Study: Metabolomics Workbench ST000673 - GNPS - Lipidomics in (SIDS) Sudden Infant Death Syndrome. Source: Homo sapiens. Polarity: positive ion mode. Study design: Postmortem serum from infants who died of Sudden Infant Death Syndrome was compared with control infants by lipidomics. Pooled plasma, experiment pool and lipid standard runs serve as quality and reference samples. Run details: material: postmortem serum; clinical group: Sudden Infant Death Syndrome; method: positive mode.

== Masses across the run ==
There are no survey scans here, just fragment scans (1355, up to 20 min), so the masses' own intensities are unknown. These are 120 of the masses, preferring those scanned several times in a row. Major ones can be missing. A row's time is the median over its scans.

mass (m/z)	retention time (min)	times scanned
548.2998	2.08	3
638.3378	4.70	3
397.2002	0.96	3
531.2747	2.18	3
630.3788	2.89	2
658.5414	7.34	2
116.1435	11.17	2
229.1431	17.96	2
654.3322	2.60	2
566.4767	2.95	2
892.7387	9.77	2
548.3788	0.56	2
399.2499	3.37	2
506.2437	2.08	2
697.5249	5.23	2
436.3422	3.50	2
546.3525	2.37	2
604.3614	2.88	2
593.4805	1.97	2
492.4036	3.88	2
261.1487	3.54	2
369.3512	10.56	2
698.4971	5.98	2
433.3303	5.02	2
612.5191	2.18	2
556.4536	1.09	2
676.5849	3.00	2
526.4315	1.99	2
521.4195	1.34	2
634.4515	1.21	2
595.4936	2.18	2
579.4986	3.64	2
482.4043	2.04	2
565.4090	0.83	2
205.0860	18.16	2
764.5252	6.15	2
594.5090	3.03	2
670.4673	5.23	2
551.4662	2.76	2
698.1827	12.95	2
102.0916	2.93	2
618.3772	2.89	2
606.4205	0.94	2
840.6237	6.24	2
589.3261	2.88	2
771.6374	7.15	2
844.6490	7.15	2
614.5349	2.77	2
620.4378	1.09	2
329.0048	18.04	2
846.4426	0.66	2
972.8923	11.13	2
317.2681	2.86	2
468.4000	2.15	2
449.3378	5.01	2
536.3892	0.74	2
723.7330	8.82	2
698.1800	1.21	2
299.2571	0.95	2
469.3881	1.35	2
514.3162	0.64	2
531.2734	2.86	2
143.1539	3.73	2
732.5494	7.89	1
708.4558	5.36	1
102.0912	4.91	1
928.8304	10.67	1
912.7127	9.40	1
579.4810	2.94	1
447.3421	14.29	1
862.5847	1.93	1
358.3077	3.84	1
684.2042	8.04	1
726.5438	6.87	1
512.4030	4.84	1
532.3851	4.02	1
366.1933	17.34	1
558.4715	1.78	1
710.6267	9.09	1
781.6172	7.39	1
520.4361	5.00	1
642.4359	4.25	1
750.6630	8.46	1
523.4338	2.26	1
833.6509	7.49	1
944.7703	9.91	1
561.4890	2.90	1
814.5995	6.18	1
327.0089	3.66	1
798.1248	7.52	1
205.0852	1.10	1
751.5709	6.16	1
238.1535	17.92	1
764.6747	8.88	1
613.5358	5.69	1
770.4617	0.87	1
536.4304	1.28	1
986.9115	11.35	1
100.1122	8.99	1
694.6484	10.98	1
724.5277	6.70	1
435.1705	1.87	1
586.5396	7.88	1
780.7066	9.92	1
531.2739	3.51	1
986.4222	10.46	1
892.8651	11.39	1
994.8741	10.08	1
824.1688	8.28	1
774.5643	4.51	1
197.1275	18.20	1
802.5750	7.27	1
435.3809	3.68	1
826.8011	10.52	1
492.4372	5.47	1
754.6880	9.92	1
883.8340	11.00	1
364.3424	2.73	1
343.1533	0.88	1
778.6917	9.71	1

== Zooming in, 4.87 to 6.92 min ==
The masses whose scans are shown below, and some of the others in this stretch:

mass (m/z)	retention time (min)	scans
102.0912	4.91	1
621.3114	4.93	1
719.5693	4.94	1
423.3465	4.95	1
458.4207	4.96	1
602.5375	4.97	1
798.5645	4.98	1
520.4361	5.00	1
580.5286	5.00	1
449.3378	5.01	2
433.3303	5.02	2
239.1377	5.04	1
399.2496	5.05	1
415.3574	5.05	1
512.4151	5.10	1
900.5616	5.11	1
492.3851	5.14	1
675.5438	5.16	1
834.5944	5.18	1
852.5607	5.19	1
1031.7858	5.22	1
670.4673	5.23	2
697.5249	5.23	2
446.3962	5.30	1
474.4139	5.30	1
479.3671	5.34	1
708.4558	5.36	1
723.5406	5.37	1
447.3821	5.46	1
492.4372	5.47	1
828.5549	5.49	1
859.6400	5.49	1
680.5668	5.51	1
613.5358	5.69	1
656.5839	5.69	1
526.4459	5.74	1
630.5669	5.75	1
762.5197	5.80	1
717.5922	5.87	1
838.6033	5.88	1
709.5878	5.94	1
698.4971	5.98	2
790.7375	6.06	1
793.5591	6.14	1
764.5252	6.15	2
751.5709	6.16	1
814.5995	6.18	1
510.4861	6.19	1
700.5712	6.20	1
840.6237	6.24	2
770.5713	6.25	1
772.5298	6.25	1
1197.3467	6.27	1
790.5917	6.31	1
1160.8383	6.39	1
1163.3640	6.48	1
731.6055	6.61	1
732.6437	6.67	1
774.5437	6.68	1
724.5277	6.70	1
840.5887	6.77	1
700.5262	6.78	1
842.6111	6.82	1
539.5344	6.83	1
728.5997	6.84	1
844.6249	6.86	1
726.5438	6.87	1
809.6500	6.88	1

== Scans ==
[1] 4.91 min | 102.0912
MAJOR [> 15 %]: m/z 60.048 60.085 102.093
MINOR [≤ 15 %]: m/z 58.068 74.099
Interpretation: Ion formula probably C5H12NO+.

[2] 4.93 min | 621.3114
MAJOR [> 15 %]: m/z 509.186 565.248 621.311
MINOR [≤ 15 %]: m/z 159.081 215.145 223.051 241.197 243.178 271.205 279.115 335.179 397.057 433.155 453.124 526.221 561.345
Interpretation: Ion C33H51O7P2+, likely [M+H]+ of C33H50O7P2; structure open. Class: Benzene and substituted derivatives.

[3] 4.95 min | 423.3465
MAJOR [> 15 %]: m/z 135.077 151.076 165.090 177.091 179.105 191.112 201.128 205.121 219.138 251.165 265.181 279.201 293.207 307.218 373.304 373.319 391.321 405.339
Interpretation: Mass differences fit H2O to 405.339, CH4O to 391.321. Formula: undetermined. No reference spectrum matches.

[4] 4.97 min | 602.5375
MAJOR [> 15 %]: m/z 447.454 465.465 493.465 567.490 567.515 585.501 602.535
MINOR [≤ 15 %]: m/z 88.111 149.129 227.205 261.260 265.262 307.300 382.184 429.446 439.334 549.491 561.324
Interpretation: Formula candidates: C35H72NO6+ 0.30. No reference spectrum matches.

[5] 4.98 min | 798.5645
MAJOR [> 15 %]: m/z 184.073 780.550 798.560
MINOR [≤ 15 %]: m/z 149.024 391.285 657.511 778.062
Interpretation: Composition C44H81NO9P+; not identified further.

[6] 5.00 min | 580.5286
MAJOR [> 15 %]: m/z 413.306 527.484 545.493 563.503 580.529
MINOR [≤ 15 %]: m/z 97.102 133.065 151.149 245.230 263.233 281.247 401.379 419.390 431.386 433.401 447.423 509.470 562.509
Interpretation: Mass differences fit NH3 to 563.503, H2O + NH3 to 545.493. Ion C36H70NO4+, likely [M+NH4]+ of C36H66O4; structure open. Class: Fatty Acyls.

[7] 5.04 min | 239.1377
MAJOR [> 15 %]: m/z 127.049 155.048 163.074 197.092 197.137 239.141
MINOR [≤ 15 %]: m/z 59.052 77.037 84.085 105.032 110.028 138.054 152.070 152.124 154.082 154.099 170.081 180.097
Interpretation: Mass differences fit C3H6 to 197.092. Formula: undetermined. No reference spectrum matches.

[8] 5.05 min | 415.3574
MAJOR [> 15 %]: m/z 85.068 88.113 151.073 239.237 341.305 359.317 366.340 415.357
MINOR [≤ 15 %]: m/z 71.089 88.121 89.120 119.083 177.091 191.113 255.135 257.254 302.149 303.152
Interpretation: Ion formula probably C28H47O2+. This scan alone may not settle the call.

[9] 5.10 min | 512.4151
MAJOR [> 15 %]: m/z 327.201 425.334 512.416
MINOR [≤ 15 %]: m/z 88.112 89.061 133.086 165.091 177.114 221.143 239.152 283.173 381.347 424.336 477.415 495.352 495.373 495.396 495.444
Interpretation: Ion formula probably C26H58NO8+. This scan alone may not settle the call.
Candidates for C26H54O8 [M+NH4]+, with the chance of each:
Dodecylheptaglycol, CCCCCCCCCCCCOCCOCCOCCOCCOCCOCCOCCO 25%
none of these 75%

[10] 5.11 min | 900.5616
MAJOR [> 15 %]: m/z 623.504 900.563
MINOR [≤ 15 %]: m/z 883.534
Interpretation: Mass differences fit NH3 to 883.534. Ion C47H83NO13P+, likely [M+NH4]+ of C47H79O13P; structure open. Class: Glycerophospholipids.

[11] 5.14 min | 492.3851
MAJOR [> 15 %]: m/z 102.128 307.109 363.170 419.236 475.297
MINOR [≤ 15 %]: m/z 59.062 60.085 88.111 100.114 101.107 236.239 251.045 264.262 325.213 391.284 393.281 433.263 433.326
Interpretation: Fragments with one fitting formula: 102.128 C6H16N+, 101.107 C5H13N2+. Formula: undetermined. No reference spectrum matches.

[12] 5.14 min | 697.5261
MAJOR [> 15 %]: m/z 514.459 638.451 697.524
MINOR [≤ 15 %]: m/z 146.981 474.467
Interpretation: Lipid SM 32:1;O2 (C37H75N2O6P, [M+Na]+); chains and positions are not fixed.

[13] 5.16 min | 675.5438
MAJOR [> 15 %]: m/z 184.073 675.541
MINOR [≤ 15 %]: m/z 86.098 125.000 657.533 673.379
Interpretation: Appears at about the same time as scan 12, and the two masses fit one molecule, C37H75N2O6P, as [M+Na]+ there and [M+H]+ here. Lipid: SM 32:1;O2 (C37H75N2O6P, [M+H]+).

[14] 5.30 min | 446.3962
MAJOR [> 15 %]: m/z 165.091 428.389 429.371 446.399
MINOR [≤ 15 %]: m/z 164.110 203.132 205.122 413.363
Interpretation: Mass differences fit NH3 to 429.371. Formula candidates: C27H53NNaO2+ 0.13. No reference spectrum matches.

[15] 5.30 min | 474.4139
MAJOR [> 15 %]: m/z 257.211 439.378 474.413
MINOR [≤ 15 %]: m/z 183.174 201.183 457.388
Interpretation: Lipid: DG 12:0_12:0 (C27H52O5, [M+NH4]+). The spectrum gives chain length, not branching or attachment site.

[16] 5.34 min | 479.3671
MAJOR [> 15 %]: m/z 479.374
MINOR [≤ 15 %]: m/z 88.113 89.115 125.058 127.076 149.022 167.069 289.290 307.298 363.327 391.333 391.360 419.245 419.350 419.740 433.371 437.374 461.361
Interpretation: Appears at about the same time as scan 15, and together they fit one molecule, C27H52O5, as [M+NH4]+ there and [M+Na]+ here. So this ion is probably C27H52NaO5+.

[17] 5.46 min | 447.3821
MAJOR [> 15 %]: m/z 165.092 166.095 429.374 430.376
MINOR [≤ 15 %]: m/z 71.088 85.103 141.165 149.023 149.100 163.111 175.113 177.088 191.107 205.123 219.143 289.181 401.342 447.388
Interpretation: Mass differences fit H2O to 429.374. [M+H]+ of C29H50O3; a weak lead is Tocopherylquinone, CC1=C(C)C(=O)C(CCC(C)(O)CCCC(C)CCCC(C)CCCC(C)C)=C(C)C1=O or something close to it.

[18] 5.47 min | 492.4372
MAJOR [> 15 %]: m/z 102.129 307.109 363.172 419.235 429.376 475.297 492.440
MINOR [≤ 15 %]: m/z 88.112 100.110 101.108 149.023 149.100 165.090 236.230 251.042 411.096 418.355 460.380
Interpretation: Fragments with one fitting formula: 102.129 C6H16N+, 101.108 C5H13N2+. Formula: undetermined. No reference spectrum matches.

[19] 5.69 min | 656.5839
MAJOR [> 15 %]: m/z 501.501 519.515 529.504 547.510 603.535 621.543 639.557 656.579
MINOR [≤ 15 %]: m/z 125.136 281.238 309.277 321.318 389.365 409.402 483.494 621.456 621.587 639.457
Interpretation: Mass differences fit NH3 to 639.557. Tentatively the lipid FA 39:2;O4 (C39H74O6, [M+NH4]+).

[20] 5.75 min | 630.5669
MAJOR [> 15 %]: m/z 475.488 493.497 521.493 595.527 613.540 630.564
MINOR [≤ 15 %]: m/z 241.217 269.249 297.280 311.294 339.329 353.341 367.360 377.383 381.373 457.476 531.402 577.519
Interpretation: Mass differences fit NH3 to 613.540. Formula candidates: C37H76NO6+ 0.88. If right, neutral C37H72O6, [M+NH4]+. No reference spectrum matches.

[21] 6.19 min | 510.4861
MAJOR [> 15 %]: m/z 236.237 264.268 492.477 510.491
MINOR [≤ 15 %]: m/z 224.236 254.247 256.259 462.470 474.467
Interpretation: Mass differences fit H2O to 492.477. Tentatively the lipid Cer 32:1;O2 (C32H63NO3, [M+H]+).

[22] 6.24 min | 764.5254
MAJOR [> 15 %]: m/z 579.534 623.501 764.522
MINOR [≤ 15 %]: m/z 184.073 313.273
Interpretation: phosphatidylethanolamine; PE 38:6; C43H74NO8P; [M+H]+. Sum composition; the individual chains are not resolved.

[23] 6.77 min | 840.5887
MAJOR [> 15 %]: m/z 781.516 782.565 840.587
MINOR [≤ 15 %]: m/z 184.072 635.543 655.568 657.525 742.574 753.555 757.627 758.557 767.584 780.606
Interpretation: Mass differences fit C3H9N to 781.516. Probably PC O-40:7, C48H84NO7P, as [M+Na]+.

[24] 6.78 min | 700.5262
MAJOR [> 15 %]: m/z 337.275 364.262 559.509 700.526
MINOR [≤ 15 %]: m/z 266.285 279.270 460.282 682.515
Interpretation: Mass differences fit C2H8NO4P to 559.509. Tentatively the lipid PE O-34:3 (C39H74NO7P, [M+H]+).

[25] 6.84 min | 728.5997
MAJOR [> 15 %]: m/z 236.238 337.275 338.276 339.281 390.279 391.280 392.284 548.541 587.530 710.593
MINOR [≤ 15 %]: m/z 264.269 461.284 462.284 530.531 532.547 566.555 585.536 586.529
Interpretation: Mass differences fit H2O to 710.593. Ion C42H82NO8+, likely [M+H]+ of C42H81NO8; structure open. Class: Sphingolipids.

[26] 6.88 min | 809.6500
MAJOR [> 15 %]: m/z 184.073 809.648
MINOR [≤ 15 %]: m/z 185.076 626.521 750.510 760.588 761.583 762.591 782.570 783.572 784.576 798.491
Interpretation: Ion C47H90N2O6P+, likely [M+H]+ of C47H89N2O6P; structure open.

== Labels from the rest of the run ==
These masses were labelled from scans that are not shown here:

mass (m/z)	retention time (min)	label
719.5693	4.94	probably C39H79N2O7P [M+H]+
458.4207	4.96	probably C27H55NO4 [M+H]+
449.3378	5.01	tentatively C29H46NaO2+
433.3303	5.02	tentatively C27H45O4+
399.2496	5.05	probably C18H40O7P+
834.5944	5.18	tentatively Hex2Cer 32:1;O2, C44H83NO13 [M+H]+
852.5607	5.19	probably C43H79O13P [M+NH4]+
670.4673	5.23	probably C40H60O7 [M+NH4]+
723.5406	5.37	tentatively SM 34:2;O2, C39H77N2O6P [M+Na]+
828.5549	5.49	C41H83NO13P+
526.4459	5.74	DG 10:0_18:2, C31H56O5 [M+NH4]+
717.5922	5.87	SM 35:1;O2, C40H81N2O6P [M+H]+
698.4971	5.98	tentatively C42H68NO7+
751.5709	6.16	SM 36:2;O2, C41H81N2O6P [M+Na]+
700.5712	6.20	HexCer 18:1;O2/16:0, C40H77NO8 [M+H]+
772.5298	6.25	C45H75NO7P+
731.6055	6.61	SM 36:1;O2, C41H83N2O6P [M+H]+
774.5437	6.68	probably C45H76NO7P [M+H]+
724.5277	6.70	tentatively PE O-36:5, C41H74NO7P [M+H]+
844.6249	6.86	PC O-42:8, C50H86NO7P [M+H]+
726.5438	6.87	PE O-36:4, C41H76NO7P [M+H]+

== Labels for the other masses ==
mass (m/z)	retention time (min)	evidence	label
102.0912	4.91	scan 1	tentatively C5H12NO+
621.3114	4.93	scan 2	probably C33H50O7P2 [M+H]+
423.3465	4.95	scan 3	unknown
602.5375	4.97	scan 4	unknown
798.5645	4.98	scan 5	probably C44H81NO9P+
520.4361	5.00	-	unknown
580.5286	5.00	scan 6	probably C36H66O4 [M+NH4]+
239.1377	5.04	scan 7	unknown
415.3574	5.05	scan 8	tentatively C28H47O2+
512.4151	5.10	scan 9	tentatively C26H58NO8+
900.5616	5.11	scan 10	probably C47H79O13P [M+NH4]+
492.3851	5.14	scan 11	unknown
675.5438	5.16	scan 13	SM 32:1;O2, C37H75N2O6P [M+H]+
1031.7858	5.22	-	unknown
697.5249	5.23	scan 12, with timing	probably [M+Na]+ of the molecule that gives 675.5438 (SM 32:1;O2)
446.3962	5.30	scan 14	unknown
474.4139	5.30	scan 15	DG 12:0_12:0, C27H52O5 [M+NH4]+
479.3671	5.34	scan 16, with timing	probably [M+Na]+ of the molecule that gives 474.4139 (DG 12:0_12:0)
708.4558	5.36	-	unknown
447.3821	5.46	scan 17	tentatively Tocopherylquinone or an isomer, C29H50O3 [M+H]+
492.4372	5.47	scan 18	unknown
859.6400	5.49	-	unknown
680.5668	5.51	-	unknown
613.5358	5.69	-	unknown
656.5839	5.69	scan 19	tentatively FA 39:2;O4, C39H74O6 [M+NH4]+
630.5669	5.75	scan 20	unknown
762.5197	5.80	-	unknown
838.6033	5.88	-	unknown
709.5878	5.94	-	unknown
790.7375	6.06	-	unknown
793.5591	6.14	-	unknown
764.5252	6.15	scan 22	PE 38:6, C43H74NO8P [M+H]+
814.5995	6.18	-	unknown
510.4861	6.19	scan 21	tentatively Cer 32:1;O2, C32H63NO3 [M+H]+
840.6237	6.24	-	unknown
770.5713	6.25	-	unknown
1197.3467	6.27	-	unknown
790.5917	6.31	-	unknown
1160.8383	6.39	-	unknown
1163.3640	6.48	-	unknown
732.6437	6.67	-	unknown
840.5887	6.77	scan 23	likely PC O-40:7, C48H84NO7P [M+Na]+
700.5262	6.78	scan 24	tentatively PE O-34:3, C39H74NO7P [M+H]+
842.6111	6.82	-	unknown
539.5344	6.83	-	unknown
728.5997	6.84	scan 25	probably C42H81NO8 [M+H]+
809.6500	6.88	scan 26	probably C47H89N2O6P [M+H]+

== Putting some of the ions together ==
- At 5.16 min, 2 masses probably come from one molecule, SM 32:1;O2 (C37H75N2O6P): 675.5438 [M+H]+ and 697.5249 [M+Na]+.
- At 5.30 min, 2 masses probably come from one molecule, DG 12:0_12:0 (C27H52O5): 474.4139 [M+NH4]+ and 479.3671 [M+Na]+.